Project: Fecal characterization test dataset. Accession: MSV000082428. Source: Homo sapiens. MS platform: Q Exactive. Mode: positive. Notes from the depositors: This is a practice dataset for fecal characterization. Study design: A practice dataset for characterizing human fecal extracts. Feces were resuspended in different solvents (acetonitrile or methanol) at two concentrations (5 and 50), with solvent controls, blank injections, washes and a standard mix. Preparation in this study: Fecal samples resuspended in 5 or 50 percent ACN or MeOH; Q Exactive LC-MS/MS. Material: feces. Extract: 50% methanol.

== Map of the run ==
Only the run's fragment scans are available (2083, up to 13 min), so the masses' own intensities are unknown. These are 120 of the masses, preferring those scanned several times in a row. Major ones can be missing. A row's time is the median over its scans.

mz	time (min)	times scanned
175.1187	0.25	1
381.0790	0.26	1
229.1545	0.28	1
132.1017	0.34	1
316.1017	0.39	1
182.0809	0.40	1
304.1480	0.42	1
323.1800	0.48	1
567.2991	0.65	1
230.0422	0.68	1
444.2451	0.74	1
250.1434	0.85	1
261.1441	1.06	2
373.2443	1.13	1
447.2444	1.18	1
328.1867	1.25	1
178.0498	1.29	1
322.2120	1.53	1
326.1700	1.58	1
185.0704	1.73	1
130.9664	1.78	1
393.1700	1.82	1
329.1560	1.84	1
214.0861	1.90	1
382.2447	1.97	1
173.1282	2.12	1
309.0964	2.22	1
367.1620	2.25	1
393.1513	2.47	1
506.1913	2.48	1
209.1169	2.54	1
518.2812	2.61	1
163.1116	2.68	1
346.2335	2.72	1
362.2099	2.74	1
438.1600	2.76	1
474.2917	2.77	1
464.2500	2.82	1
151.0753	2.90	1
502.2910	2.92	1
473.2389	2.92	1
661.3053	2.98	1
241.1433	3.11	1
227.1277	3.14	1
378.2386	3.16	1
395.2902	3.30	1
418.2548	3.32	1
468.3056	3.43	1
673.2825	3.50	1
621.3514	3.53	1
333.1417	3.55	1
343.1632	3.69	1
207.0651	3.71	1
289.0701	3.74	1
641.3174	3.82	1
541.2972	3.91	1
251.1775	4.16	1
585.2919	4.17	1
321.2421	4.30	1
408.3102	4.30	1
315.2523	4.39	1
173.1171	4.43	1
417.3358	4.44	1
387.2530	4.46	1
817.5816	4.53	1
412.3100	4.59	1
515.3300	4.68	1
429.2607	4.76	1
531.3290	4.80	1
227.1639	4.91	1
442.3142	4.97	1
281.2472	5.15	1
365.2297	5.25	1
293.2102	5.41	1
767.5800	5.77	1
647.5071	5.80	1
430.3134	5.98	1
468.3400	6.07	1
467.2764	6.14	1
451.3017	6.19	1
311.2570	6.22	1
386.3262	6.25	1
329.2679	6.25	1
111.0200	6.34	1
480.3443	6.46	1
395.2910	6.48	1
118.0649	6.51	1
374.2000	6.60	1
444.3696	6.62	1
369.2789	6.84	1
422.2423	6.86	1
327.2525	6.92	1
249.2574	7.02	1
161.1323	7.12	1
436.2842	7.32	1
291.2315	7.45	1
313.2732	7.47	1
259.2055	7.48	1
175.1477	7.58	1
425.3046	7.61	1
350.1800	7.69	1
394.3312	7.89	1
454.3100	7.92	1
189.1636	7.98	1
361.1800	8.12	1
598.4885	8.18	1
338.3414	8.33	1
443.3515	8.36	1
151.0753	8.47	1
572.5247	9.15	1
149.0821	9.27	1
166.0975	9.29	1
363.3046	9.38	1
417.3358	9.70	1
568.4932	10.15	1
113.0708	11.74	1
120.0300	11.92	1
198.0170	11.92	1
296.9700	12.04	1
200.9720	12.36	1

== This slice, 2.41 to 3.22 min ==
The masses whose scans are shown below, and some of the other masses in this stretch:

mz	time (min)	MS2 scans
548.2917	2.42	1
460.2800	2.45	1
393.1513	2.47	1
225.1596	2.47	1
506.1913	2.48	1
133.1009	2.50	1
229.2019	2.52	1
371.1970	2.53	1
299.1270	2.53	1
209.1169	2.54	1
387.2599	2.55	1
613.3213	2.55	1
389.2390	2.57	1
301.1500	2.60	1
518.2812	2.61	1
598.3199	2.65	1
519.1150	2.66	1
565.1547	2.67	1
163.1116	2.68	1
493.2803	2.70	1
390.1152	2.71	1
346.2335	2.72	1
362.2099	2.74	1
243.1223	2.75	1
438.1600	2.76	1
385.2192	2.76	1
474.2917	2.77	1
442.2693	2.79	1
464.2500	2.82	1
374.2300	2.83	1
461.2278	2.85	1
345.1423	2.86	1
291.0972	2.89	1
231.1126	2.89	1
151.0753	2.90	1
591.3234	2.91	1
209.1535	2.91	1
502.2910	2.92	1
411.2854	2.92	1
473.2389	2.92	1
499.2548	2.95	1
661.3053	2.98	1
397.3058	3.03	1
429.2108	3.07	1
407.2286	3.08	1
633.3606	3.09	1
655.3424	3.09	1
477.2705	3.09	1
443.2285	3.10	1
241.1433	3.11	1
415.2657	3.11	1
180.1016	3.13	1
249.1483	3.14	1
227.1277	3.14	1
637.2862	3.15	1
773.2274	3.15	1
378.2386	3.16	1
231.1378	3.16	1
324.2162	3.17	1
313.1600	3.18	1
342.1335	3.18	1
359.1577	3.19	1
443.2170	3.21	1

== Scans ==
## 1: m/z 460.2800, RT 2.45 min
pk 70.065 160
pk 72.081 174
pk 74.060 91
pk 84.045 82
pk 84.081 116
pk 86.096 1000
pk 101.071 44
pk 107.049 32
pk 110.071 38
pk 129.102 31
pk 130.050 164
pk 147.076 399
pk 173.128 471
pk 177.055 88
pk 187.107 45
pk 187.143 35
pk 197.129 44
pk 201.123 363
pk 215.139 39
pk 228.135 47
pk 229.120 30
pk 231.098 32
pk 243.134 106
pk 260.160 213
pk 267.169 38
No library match. Formula candidates: C25H38N3O5+ 0.59. Top candidate: [M+H]+ of C25H37N3O5. Under C25H38N3O5+: peaks explained: 260.160 C11H22N3O4+, 243.134 C11H19N2O4+, 228.135 C10H18N3O3+, 201.123 C9H17N2O3+, 197.129 C10H17N2O2+, 187.107 C8H15N2O3+, 177.055 C10H9O3+, 173.128 C8H17N2O2+, 147.076 C5H11N2O3+, 130.050 C5H8NO3+, 101.071 C4H9N2O+, 86.096 C5H12N+, 84.081 C5H10N+, 84.045 C4H6NO+, 74.060 C3H8NO+, 72.081 C4H10N+, 70.065 C4H8N+.

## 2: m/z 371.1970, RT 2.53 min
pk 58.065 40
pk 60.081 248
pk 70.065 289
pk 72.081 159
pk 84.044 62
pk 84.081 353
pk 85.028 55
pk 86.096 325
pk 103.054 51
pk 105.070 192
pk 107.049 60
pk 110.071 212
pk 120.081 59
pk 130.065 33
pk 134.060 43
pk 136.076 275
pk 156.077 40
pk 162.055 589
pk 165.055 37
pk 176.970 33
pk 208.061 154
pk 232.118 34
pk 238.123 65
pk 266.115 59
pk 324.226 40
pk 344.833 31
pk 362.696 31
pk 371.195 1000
C21H27N2O4+; most likely C21H27N2O4 as [M]+. No structure assigned.
Structure candidates for C21H27N2O4 [M]+, most likely first:
  C[N+](C)(C)C(Cc1ccccc1)C(=O)NC(Cc1ccc(O)cc1)C(=O)O (in silico) 19%
  something else 81%
Annotated peaks:
  371.195: precursor
  238.123: C16H16NO+ (C5H11NO3 lost)
  208.061: C10H10NO4+ (C11H17N lost)
  165.055: C9H9O3+
  162.055: C9H8NO2+
  136.076: C8H10NO+
  134.060: C8H8NO+
  130.065: C9H8N+
  120.081: C8H10N+
  107.049: C7H7O+
  105.070: C8H9+
  103.054: C8H7+
  86.096: C5H12N+
  85.028: C4H5O2+
  84.081: C5H10N+
  84.044: C4H6NO+
  72.081: C4H10N+
  70.065: C4H8N+
  60.081: C3H10N+
  58.065: C3H8N+

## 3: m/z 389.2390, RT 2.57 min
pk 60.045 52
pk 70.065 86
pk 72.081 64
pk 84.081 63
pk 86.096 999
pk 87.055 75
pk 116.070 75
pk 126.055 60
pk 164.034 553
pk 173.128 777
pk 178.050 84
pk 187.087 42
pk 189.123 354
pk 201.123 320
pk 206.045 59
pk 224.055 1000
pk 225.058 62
C17H33N4O6+; most likely C17H32N4O6 as [M+H]+. No structure assigned. Likely class: Polypeptides.
Structure candidates for C17H32N4O6 [M+H]+, most likely first:
  CC(C)CC(NC(=O)C(N)CO)C(=O)NC(CC(C)C)C(=O)NCC(=O)O (in silico) 12%
  CCC(C)C(NC(=O)C(N)CO)C(=O)NC(CC(C)C)C(=O)NCC(=O)O (in silico) 3%
  something else 85%
Annotated peaks:
  206.045: C10H8NO4+
  201.123: C9H17N2O3+ (C8H16N2O3 lost)
  189.123: C8H17N2O3+
  187.087: C11H11N2O+
  178.050: C9H8NO3+
  173.128: C8H17N2O2+
  164.034: C8H6NO3+
  126.055: C6H8NO2+
  116.070: C5H10NO2+
  87.055: C3H7N2O+
  86.096: C5H12N+
  84.081: C5H10N+
  72.081: C4H10N+
  70.065: C4H8N+
  60.045: C2H6NO+

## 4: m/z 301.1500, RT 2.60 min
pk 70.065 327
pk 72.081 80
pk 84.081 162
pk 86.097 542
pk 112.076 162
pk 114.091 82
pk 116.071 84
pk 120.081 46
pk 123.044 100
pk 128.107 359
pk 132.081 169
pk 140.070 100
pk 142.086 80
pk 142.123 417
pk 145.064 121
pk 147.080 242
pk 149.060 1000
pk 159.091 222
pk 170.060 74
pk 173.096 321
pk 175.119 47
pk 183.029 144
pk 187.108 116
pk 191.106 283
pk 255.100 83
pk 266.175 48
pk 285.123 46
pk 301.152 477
Ion formula probably C12H21N4O5+. May be an in-source fragment.
Annotated peaks:
  301.152: precursor
  187.108: C8H15N2O3+ (C4H6N2O2 lost)
  183.029: C8H7O5+ (C4H14N4 lost)
  175.119: C6H15N4O2+ (C6H6O3 lost)
  170.060: C11H8NO+
  159.091: C10H11N2+
  149.060: C9H9O2+ (C3H12N4O3 lost)
  147.080: C10H11O+ (C2H10N4O4 lost)
  145.064: C10H9O+
  142.123: C8H16NO+ (C4H5N3O4 lost)
  142.086: C7H12NO2+ (C5H9N3O3 lost)
  140.070: C7H10NO2+ (C5H11N3O3 lost)
  132.081: C9H10N+ (C3H11N3O5 lost)
  128.107: C7H14NO+ (C5H7N3O4 lost)
  123.044: C7H7O2+ (C5H14N4O3 lost)
  120.081: C8H10N+ (C4H11N3O5 lost)
  116.071: C5H10NO2+ (C7H11N3O3 lost)
  114.091: C6H12NO+ (C6H9N3O4 lost)
  112.076: C6H10NO+ (C6H11N3O4 lost)
  86.097: C5H12N+
  84.081: C5H10N+
  72.081: C4H10N+
  70.065: C4H8N+

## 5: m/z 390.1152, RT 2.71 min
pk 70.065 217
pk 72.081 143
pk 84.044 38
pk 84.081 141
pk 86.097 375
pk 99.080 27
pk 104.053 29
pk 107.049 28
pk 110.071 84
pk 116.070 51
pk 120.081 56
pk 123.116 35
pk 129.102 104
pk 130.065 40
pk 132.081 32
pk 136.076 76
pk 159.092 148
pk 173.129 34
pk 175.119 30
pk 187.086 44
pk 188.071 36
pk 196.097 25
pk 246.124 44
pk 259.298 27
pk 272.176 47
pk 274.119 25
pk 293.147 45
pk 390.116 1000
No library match. Formula candidates: C14H20N3O10+ 0.11. Small ions: 173.129 C8H17N2O2+, 159.092 C10H11N2+, 136.076 C8H10NO+, 132.081 C9H10N+, 130.065 C9H8N+, 123.116 C9H15+, 120.081 C8H10N+, 116.070 C5H10NO2+, 110.071 C5H8N3+, 107.049 C7H7O+, 86.097 C5H12N+, 84.081 C5H10N+, 84.044 C4H6NO+, 72.081 C4H10N+, 70.065 C4H8N+. Often a marker: 159.092 (tryptophan immonium), 136.076 (tyrosine immonium), 110.071 (histidine immonium); isomers are possible.

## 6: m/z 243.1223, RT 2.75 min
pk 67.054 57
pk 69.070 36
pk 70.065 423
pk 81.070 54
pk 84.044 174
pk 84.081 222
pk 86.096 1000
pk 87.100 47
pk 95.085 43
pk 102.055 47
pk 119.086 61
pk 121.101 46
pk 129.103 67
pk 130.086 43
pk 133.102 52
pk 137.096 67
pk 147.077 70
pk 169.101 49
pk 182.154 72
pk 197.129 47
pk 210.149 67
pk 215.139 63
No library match. No confident formula. Small ions: 133.102 C10H13+, 119.086 C9H11+, 86.096 C5H12N+, 84.081 C5H10N+, 84.044 C4H6NO+, 81.070 C6H9+, 70.065 C4H8N+, 67.054 C5H7+. Often a marker: 86.096 (leucine or isoleucine immonium), 84.081 (lysine or pipecolate immonium), 84.044 (glutamate or glutamine fragment); isomers are possible.

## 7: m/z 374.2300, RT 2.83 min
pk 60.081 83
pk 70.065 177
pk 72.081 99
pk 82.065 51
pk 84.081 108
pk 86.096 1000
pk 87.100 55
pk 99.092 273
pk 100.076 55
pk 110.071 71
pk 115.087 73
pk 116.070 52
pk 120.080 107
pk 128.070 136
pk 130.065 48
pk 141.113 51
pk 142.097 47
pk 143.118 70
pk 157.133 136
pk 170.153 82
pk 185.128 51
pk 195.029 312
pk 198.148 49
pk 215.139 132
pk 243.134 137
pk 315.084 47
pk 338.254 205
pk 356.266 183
C17H32N3O6+; most likely C17H31N3O6 as [M+H]+. No structure assigned.
Annotated peaks:
  243.134: C11H19N2O4+ (C6H13NO2 lost)
  215.139: C10H19N2O3+ (C7H13NO3 lost)
  195.029: C9H7O5+
  185.128: C9H17N2O2+ (C8H15NO4 lost)
  170.153: C10H20NO+
  157.133: C8H17N2O+
  143.118: C7H15N2O+
  142.097: C6H12N3O+
  130.065: C9H8N+
  128.070: C6H10NO2+
  120.080: C8H10N+
  116.070: C5H10NO2+
  115.087: C5H11N2O+
  110.071: C5H8N3+
  100.076: C5H10NO+
  99.092: C5H11N2+
  86.096: C5H12N+
  84.081: C5H10N+
  82.065: C5H8N+
  72.081: C4H10N+
  70.065: C4H8N+
  60.081: C3H10N+

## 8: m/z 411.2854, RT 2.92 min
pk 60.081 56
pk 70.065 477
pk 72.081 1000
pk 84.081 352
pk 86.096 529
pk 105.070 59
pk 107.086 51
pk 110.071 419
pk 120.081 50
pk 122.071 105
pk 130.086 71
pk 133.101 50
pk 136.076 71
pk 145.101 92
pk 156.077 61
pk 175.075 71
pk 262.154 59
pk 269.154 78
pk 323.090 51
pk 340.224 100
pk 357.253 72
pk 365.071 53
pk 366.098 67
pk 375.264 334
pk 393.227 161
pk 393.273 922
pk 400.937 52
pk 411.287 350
Ion formula probably C22H39N2O5+.
Annotated peaks:
  411.287: precursor
  393.273: C22H37N2O4+ (H2O lost)
  375.264: C22H35N2O3+ (2 H2O lost)
  357.253: C22H33N2O2+ (3 H2O lost)
  340.224: C19H32O5+•
  175.075: C11H11O2+
  145.101: C11H13+
  136.076: C8H10NO+
  133.101: C10H13+
  130.086: C6H12NO2+
  120.081: C8H10N+
  107.086: C8H11+
  105.070: C8H9+
  86.096: C5H12N+
  84.081: C5H10N+
  72.081: C4H10N+
  70.065: C4H8N+
  60.081: C3H10N+

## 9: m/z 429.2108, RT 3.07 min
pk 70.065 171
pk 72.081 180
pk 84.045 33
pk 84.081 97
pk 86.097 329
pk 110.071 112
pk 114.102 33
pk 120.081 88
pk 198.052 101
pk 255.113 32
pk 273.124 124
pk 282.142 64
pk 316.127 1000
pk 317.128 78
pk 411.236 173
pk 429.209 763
C20H30N4NaO5+; most likely C20H30N4O5 as [M+Na]+. No structure assigned.
Structure candidates for C20H30N4O5 [M+Na]+, most likely first:
  CC(C)CC(NC(=O)CNC(=O)C(Cc1ccccc1)NC(=O)C(C)N)C(=O)O (in silico) 7%
  CCC(C)C(NC(=O)CNC(=O)C(Cc1ccccc1)NC(=O)C(C)N)C(=O)O (in silico) 6%
  something else 87%
Annotated peaks:
  429.209: precursor
  316.127: C14H19N3NaO4+ (C6H11NO lost)
  282.142: C11H21N3NaO4+ (C9H9NO lost)
  273.124: C15H17N2O3+ (C5H13N2NaO2 lost)
  198.052: C10H9NNaO2+
  120.081: C8H10N+
  110.071: C5H8N3+
  86.097: C5H12N+
  84.081: C5H10N+
  72.081: C4H10N+
  70.065: C4H8N+

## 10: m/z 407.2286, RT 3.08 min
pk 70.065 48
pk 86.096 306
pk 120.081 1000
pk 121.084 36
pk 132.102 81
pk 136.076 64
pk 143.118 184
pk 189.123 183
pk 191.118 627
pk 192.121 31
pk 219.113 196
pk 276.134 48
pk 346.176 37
Elutes with scan 9, and together they fit one molecule, C20H30N4O5, as [M+Na]+ there and [M+H]+ here. So this ion is probably C20H31N4O5+.
Structure candidates for C20H30N4O5 [M+H]+, most likely first:
  CCC(C)C(NC(=O)CNC(=O)C(Cc1ccccc1)NC(=O)C(C)N)C(=O)O (in silico) 10%
  CC(C)CC(NC(=O)CNC(=O)C(Cc1ccccc1)NC(=O)C(C)N)C(=O)O (in silico) 3%
  something else 87%
Annotated peaks:
  276.134: C14H18N3O3+ (C6H13NO2 lost)
  219.113: C12H15N2O2+ (C8H16N2O3 lost)
  191.118: C11H15N2O+
  189.123: C8H17N2O3+
  143.118: C7H15N2O+
  136.076: C8H10NO+
  132.102: C6H14NO2+
  120.081: C8H10N+
  86.096: C5H12N+
  70.065: C4H8N+

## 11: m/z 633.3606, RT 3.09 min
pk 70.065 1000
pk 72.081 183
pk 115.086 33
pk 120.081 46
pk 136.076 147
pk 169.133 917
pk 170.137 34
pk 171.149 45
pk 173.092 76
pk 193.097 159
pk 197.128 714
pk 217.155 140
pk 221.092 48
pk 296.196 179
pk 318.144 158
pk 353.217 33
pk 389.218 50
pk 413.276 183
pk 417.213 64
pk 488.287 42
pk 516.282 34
C31H49N6O8+; most likely C31H48N6O8 as [M+H]+. No structure assigned. Likely class: Polypeptides.
Structure candidates for C31H48N6O8 [M+H]+, most likely first:
  CC(C)C(NC(=O)C(NC(=O)C(NC(=O)C1CCCN1C(=O)C(Cc1ccc(O)cc1)NC(=O)CN)C(C)C)C(C)C)C(=O)O (in silico) 22%
  something else 78%
Annotated peaks:
  488.287: C25H38N5O5+ (C6H11NO3 lost)
  417.213: C21H29N4O5+
  413.276: C20H37N4O5+
  318.144: C16H20N3O4+
  296.196: C15H26N3O3+
  221.092: C11H13N2O3+
  217.155: C10H21N2O3+
  197.128: C10H17N2O2+
  193.097: C10H13N2O2+
  173.092: C7H13N2O3+
  171.149: C9H19N2O+
  169.133: C9H17N2O+
  136.076: C8H10NO+
  120.081: C8H10N+
  72.081: C4H10N+
  70.065: C4H8N+

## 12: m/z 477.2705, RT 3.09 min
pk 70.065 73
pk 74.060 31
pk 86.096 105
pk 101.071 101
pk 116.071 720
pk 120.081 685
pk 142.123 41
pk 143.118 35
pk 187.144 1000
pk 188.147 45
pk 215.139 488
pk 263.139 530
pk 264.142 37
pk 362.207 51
C24H37N4O6+; most likely C24H36N4O6 as [M+H]+. No structure assigned. Likely class: Polypeptides.
Structure candidates for C24H36N4O6 [M+H]+, most likely first:
  CCC(C)C(NC(=O)C(N)C(C)O)C(=O)NC(Cc1ccccc1)C(=O)N1CCCC1C(=O)O (in silico) 19%
  CC(C)CC(NC(=O)C(N)C(C)O)C(=O)NC(Cc1ccccc1)C(=O)N1CCCC1C(=O)O (in silico) 3%
  something else 78%
Annotated peaks:
  362.207: C19H28N3O4+ (C5H9NO2 lost)
  263.139: C14H19N2O3+
  215.139: C10H19N2O3+
  187.144: C9H19N2O2+
  142.123: C8H16NO+
  120.081: C8H10N+
  116.071: C5H10NO2+
  101.071: C4H9N2O+
  86.096: C5H12N+
  70.065: C4H8N+

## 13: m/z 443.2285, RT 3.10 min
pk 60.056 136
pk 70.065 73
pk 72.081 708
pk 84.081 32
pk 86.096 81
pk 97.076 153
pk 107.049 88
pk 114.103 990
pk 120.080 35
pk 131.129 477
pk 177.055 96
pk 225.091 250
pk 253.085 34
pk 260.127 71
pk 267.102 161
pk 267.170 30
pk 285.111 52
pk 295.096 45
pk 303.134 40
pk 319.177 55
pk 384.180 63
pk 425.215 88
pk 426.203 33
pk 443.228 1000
C23H31N4O5+; most likely C23H30N4O5 as [M+H]+. No structure assigned.
Annotated peaks:
  443.228: precursor
  384.180: C22H26NO5+ (CH5N3 lost)
  319.177: C16H23N4O3+ (C7H8O2 lost)
  295.096: C18H15O4+ (C5H16N4O lost)
  285.111: C17H17O4+ (C6H14N4O lost)
  267.102: C17H15O3+ (C6H16N4O2 lost)
  225.091: C15H13O2+
  177.055: C10H9O3+
  131.129: C5H15N4+
  114.103: C5H12N3+
  107.049: C7H7O+
  97.076: C5H9N2+
  86.096: C5H12N+
  72.081: C4H10N+
  70.065: C4H8N+

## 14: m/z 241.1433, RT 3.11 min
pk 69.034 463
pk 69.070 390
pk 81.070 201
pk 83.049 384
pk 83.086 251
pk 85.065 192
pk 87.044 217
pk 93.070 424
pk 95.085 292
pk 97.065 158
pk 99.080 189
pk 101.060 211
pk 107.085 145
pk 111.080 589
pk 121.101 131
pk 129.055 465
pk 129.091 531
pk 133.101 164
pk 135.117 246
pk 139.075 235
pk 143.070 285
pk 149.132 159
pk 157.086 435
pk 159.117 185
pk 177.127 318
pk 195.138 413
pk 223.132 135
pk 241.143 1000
C13H21O4+; most likely C13H20O4 as [M+H]+. No structure assigned.
Annotated peaks:
  241.143: precursor
  223.132: C13H19O3+ (H2O lost)
  195.138: C12H19O2+ (CH2O2 lost)
  177.127: C12H17O+ (CH2O2 + H2O lost)
  159.117: C12H15+
  157.086: C8H13O3+ (C5H8O lost)
  149.132: C11H17+ (C2H4O4 lost)
  143.070: C7H11O3+ (C6H10O lost)
  139.075: C8H11O2+ (C5H10O2 lost)
  135.117: C10H15+ (C3H6O4 lost)
  133.101: C10H13+ (C3H8O4 lost)
  129.091: C7H13O2+ (C6H8O2 lost)
  129.055: C6H9O3+ (C7H12O lost)
  121.101: C9H13+ (C4H8O4 lost)
  111.080: C7H11O+ (C6H10O3 lost)
  107.085: C8H11+ (C5H10O4 lost)
  101.060: C5H9O2+ (C8H12O2 lost)
  99.080: C6H11O+ (C7H10O3 lost)
  97.065: C6H9O+ (C7H12O3 lost)
  95.085: C7H11+ (C6H10O4 lost)
  93.070: C7H9+ (C6H12O4 lost)
  87.044: C4H7O2+ (C9H14O2 lost)
  85.065: C5H9O+ (C8H12O3 lost)
  83.086: C6H11+ (C7H10O4 lost)
  83.049: C5H7O+ (C8H14O3 lost)
  81.070: C6H9+ (C7H12O4 lost)
  69.070: C5H9+ (C8H12O4 lost)
  69.034: C4H5O+ (C9H16O3 lost)

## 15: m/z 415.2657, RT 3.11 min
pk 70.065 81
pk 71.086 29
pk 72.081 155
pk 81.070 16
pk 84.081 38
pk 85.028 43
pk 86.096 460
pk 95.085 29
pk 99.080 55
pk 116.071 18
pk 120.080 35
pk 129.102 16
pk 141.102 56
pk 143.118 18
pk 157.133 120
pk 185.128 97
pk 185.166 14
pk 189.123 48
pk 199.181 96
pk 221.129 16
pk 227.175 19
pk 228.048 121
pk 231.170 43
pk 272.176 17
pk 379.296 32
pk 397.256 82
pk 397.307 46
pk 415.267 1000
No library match. Formula candidates: C18H35N6O5+ 0.84. Top candidate: [M+H]+ of C18H34N6O5. Under C18H35N6O5+: assigned product ions: 397.256 C18H33N6O4+, 231.170 C11H23N2O3+, 227.175 C12H23N2O2+, 199.181 C11H23N2O+, 189.123 C8H17N2O3+, 185.128 C9H17N2O2+, 157.133 C8H17N2O+, 141.102 C7H13N2O+, 120.080 C8H10N+, 99.080 C6H11O+, 95.085 C7H11+, 86.096 C5H12N+, 85.028 C4H5O2+, 84.081 C5H10N+, 72.081 C4H10N+, 71.086 C5H11+, 70.065 C4H8N+. Mass differences fit H2O to 397.256.

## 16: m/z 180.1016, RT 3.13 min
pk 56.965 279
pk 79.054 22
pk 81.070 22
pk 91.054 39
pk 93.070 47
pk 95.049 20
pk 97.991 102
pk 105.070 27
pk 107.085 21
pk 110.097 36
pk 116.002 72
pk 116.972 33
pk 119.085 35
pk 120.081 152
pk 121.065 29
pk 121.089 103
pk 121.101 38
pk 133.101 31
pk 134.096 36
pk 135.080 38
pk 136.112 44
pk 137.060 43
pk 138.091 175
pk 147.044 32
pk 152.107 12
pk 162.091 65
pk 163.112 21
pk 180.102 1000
The ion is C10H14NO2+.
Annotated peaks:
  180.102: precursor
  162.091: C10H12NO+ (H2O lost)
  152.107: C9H14NO+ (CO lost)
  138.091: C8H12NO+ (C2H2O lost)
  137.060: C8H9O2+ (C2H5N lost)
  136.112: C9H14N+ (CO2 lost)
  135.080: C9H11O+ (CH3NO lost)
  134.096: C9H12N+ (CH2O2 lost)
  121.101: C9H13+ (CHNO2 lost)
  121.089: C8H11N+•
  121.065: C8H9O+ (C2H5NO lost)
  120.081: C8H10N+ (C2H4O2 lost)
  119.085: C9H11+ (CH3NO2 lost)
  110.097: C7H12N+ (C3H2O2 lost)
  107.085: C8H11+ (C2H3NO2 lost)
  105.070: C8H9+ (C2H5NO2 lost)
  95.049: C6H7O+ (C4H7NO lost)
  93.070: C7H9+ (C3H5NO2 lost)
  91.054: C7H7+ (C3H7NO2 lost)
  81.070: C6H9+ (C4H5NO2 lost)
  79.054: C6H7+ (C4H7NO2 lost)

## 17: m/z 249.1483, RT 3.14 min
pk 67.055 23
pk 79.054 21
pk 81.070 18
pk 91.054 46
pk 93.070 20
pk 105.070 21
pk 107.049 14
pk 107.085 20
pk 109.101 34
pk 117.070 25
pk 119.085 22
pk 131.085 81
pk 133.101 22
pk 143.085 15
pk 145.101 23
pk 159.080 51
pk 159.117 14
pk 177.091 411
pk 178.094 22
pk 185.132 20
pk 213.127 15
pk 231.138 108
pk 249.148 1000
C15H21O3+; most likely C15H20O3 as [M+H]+. No structure assigned.
Annotated peaks:
  249.148: precursor
  231.138: C15H19O2+ (H2O lost)
  185.132: C14H17+ (CH2O2 + H2O lost)
  177.091: C11H13O2+ (C4H8O lost)
  159.080: C11H11O+ (C4H10O2 lost)
  145.101: C11H13+ (C4H8O3 lost)
  133.101: C10H13+ (C5H8O3 lost)
  131.085: C10H11+ (C5H10O3 lost)
  119.085: C9H11+ (C6H10O3 lost)
  117.070: C9H9+ (C6H12O3 lost)
  109.101: C8H13+ (C7H8O3 lost)
  107.085: C8H11+ (C7H10O3 lost)
  105.070: C8H9+ (C7H12O3 lost)
  93.070: C7H9+ (C8H12O3 lost)
  91.054: C7H7+ (C8H14O3 lost)
  81.070: C6H9+ (C9H12O3 lost)
  79.054: C6H7+ (C9H14O3 lost)
  67.055: C5H7+ (C10H14O3 lost)

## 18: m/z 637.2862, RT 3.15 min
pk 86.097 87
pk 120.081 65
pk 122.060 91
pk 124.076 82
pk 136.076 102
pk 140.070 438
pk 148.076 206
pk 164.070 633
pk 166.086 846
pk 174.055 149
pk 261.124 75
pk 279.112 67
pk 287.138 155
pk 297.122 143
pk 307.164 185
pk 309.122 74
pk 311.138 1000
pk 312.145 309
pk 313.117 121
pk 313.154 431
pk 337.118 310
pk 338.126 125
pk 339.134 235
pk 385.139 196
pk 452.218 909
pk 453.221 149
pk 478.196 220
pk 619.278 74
C33H41N4O9+; most likely C33H40N4O9 as [M+H]+. No structure assigned. Likely class: Tetrapyrroles and derivatives.
Structure candidates for C33H40N4O9 [M+H]+, most likely first:
  CC1=C(CCC(=O)O)C(=Cc2[nH]c(CC3NC(=O)C(C(O)CO)=C3C)c(C)c2CCC(=O)O)N=C1C=C1NC(=O)C(C)=C1CCO (in silico) 6%
  Cc1c(C=O)[nH]c(Cc2[nH]c3c(c2C)C(=O)C(C(=O)O)C3c2[nH]c(CC3NC(=O)C(CO)C3C)c(C)c2CCC(=O)O)c1CCO (in silico) 5%
  something else 89%
Annotated peaks:
  619.278: C33H39N4O8+ (H2O lost)
  478.196: C26H28N3O6+ (C7H13NO3 lost)
  452.218: C25H30N3O5+ (C8H11NO4 lost)
  385.139: C20H21N2O6+
  339.134: C19H19N2O4+
  338.126: C19H18N2O4+•
  337.118: C19H17N2O4+
  313.154: C18H21N2O3+
  313.117: C17H17N2O4+
  311.138: C18H19N2O3+
  309.122: C18H17N2O3+
  307.164: C16H23N2O4+
  297.122: C17H17N2O3+
  287.138: C16H19N2O3+
  279.112: C17H15N2O2+
  261.124: C14H17N2O3+
  174.055: C10H8NO2+
  166.086: C9H12NO2+
  164.070: C9H10NO2+
  148.076: C9H10NO+
  140.070: C7H10NO2+
  136.076: C8H10NO+
  124.076: C7H10NO+
  122.060: C7H8NO+
  120.081: C8H10N+
  86.097: C5H12N+

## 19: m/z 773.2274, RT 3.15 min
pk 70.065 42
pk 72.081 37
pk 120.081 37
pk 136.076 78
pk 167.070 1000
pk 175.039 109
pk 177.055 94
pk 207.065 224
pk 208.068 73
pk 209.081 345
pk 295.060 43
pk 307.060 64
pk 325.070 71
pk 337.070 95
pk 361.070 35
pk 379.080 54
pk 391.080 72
The ion is C37H41O18+. Likely class: Flavonoids.
Annotated peaks:
  391.080: C22H15O7+
  379.080: C21H15O7+
  337.070: C19H13O6+
  325.070: C18H13O6+
  307.060: C18H11O5+
  295.060: C17H11O5+
  209.081: C11H13O4+
  207.065: C11H11O4+
  177.055: C10H9O3+
  175.039: C10H7O3+
  167.070: C9H11O3+

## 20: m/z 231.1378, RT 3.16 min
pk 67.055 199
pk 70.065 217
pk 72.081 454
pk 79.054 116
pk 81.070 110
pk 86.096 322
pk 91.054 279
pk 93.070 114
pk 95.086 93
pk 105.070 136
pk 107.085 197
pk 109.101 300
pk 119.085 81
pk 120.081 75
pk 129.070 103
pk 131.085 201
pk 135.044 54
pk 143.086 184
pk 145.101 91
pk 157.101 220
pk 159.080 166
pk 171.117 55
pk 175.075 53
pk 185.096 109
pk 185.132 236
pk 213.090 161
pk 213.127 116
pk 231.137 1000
Elutes with scan 17, and together they fit one molecule, C15H20O3, as [M+H]+ there and [M+H-H2O]+ here. From this scan alone: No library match. No confident formula. Mass differences fit H2O to 213.127, CH2O2 to 185.132, C2H6O to 185.096, C2H4O2 to 171.117. Small ions: 171.117 C13H15+, 157.101 C12H13+, 145.101 C11H13+, 143.086 C11H11+, 131.085 C10H11+, 129.070 C10H9+, 119.085 C9H11+, 109.101 C8H13+, 107.085 C8H11+, 105.070 C8H9+, 95.086 C7H11+, 93.070 C7H9+, 91.054 C7H7+, 86.096 C5H12N+, 81.070 C6H9+, 79.054 C6H7+, 72.081 C4H10N+, 70.065 C4H8N+, 67.055 C5H7+. Often a marker: 91.054 (benzyl or tropylium), 86.096 (leucine or isoleucine immonium), 70.065 (proline immonium); isomers are possible.

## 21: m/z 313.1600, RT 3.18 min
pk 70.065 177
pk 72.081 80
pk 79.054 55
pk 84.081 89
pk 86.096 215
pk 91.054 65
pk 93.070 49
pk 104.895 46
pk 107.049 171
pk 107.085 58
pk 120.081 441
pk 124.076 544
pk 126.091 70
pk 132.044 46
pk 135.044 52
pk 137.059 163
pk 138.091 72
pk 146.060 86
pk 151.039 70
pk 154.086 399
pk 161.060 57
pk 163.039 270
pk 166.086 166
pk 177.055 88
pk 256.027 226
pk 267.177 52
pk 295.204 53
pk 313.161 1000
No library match. Formula candidates: C11H25N2O8+ 0.42. Small ions: 154.086 C8H12NO2+, 107.085 C8H11+, 107.049 C7H7O+, 93.070 C7H9+, 91.054 C7H7+, 86.096 C5H12N+, 84.081 C5H10N+, 79.054 C6H7+, 72.081 C4H10N+, 70.065 C4H8N+. Often a marker: 86.096 (leucine or isoleucine immonium), 84.081 (lysine or pipecolate immonium), 70.065 (proline immonium); isomers are possible.

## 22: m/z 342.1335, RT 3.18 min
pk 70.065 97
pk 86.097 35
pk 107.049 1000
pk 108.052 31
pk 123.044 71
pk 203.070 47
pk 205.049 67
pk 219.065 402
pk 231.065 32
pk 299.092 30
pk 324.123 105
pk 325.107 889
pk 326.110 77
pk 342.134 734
The ion is C19H20NO5+.
Annotated peaks:
  342.134: precursor
  325.107: C19H17O5+ (NH3 lost)
  324.123: C19H18NO4+ (H2O lost)
  219.065: C12H11O4+ (C7H9NO lost)
  205.049: C11H9O4+ (C8H11NO lost)
  203.070: C12H11O3+ (C7H9NO2 lost)
  123.044: C7H7O2+
  107.049: C7H7O+
  70.065: C4H8N+

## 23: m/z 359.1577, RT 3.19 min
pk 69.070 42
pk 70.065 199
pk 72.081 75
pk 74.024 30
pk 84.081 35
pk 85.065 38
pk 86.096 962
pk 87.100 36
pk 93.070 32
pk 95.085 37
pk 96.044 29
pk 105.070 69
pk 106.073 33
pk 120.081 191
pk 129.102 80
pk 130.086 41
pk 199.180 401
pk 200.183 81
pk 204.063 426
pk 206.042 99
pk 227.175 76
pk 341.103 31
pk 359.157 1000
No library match. No confident formula. Small ions: 129.102 C6H13N2O+, 120.081 C8H10N+, 105.070 C8H9+, 86.096 C5H12N+, 72.081 C4H10N+, 70.065 C4H8N+. Often a marker: 120.081 (phenylalanine immonium), 86.096 (leucine or isoleucine immonium), 70.065 (proline immonium); isomers are possible.

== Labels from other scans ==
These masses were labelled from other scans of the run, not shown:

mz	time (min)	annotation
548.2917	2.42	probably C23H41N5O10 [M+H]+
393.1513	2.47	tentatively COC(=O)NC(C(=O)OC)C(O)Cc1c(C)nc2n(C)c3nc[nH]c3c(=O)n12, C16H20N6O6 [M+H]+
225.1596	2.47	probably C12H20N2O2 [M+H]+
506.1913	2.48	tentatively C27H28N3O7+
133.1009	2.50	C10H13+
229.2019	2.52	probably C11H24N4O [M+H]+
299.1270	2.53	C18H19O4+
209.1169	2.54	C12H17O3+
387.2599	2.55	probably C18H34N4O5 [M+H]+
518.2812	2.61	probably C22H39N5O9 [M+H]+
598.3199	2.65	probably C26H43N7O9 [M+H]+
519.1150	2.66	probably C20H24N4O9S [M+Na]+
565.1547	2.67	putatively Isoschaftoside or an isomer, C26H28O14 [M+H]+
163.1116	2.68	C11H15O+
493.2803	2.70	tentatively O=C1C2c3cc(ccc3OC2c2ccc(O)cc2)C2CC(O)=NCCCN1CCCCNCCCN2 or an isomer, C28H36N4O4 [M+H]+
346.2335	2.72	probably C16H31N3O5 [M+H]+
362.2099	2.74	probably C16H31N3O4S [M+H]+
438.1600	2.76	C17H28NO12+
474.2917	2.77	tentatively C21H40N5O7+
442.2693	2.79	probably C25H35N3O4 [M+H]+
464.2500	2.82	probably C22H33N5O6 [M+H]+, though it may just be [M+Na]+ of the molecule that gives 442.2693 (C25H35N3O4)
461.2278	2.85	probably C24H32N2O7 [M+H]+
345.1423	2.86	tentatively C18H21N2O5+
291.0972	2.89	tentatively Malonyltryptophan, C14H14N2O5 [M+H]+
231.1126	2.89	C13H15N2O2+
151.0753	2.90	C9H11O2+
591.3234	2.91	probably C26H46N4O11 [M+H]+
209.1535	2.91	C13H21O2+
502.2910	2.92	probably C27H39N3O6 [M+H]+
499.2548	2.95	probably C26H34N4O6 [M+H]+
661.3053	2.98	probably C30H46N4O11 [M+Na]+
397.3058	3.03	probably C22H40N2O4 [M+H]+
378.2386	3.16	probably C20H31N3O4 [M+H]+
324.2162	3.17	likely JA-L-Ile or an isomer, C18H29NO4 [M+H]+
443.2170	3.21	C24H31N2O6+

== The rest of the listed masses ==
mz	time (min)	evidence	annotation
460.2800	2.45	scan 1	unknown
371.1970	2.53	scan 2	probably C21H27N2O4 [M]+
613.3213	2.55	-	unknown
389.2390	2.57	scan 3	probably C17H32N4O6 [M+H]+
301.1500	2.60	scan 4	tentatively C12H21N4O5+
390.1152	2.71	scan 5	unknown
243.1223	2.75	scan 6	unknown
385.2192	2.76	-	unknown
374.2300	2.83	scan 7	probably C17H31N3O6 [M+H]+
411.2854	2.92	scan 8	tentatively C22H39N2O5+
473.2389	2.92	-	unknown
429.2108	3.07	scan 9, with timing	probably [M+Na]+ of the molecule that gives 407.2286 (C20H30N4O5)
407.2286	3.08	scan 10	probably C20H30N4O5 [M+H]+
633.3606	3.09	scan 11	probably C31H48N6O8 [M+H]+
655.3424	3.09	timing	probably [M+Na]+ of the molecule that gives 633.3606 (C31H48N6O8)
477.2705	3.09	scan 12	probably C24H36N4O6 [M+H]+
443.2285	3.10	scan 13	probably C23H30N4O5 [M+H]+
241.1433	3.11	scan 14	probably C13H20O4 [M+H]+
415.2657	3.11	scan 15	unknown
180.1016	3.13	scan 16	C10H14NO2+
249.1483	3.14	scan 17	probably C15H20O3 [M+H]+
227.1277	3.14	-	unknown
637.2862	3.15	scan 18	probably C33H40N4O9 [M+H]+
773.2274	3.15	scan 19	C37H41O18+
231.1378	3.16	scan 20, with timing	probably [M+H-H2O]+ of the molecule that gives 249.1483 (C15H20O3)
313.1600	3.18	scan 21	unknown
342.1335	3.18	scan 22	C19H20NO5+
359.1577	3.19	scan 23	unknown

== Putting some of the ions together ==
- At 3.08 min, 2 masses probably come from one molecule, C20H30N4O5: 407.2286 [M+H]+ and 429.2108 [M+Na]+.
- At 3.09 min, 2 masses probably come from one molecule, C31H48N6O8: 633.3606 [M+H]+ and 655.3424 [M+Na]+.
- At 3.14 min, 2 masses probably come from one molecule, C15H20O3: 249.1483 [M+H]+ and 231.1378 [M+H-H2O]+.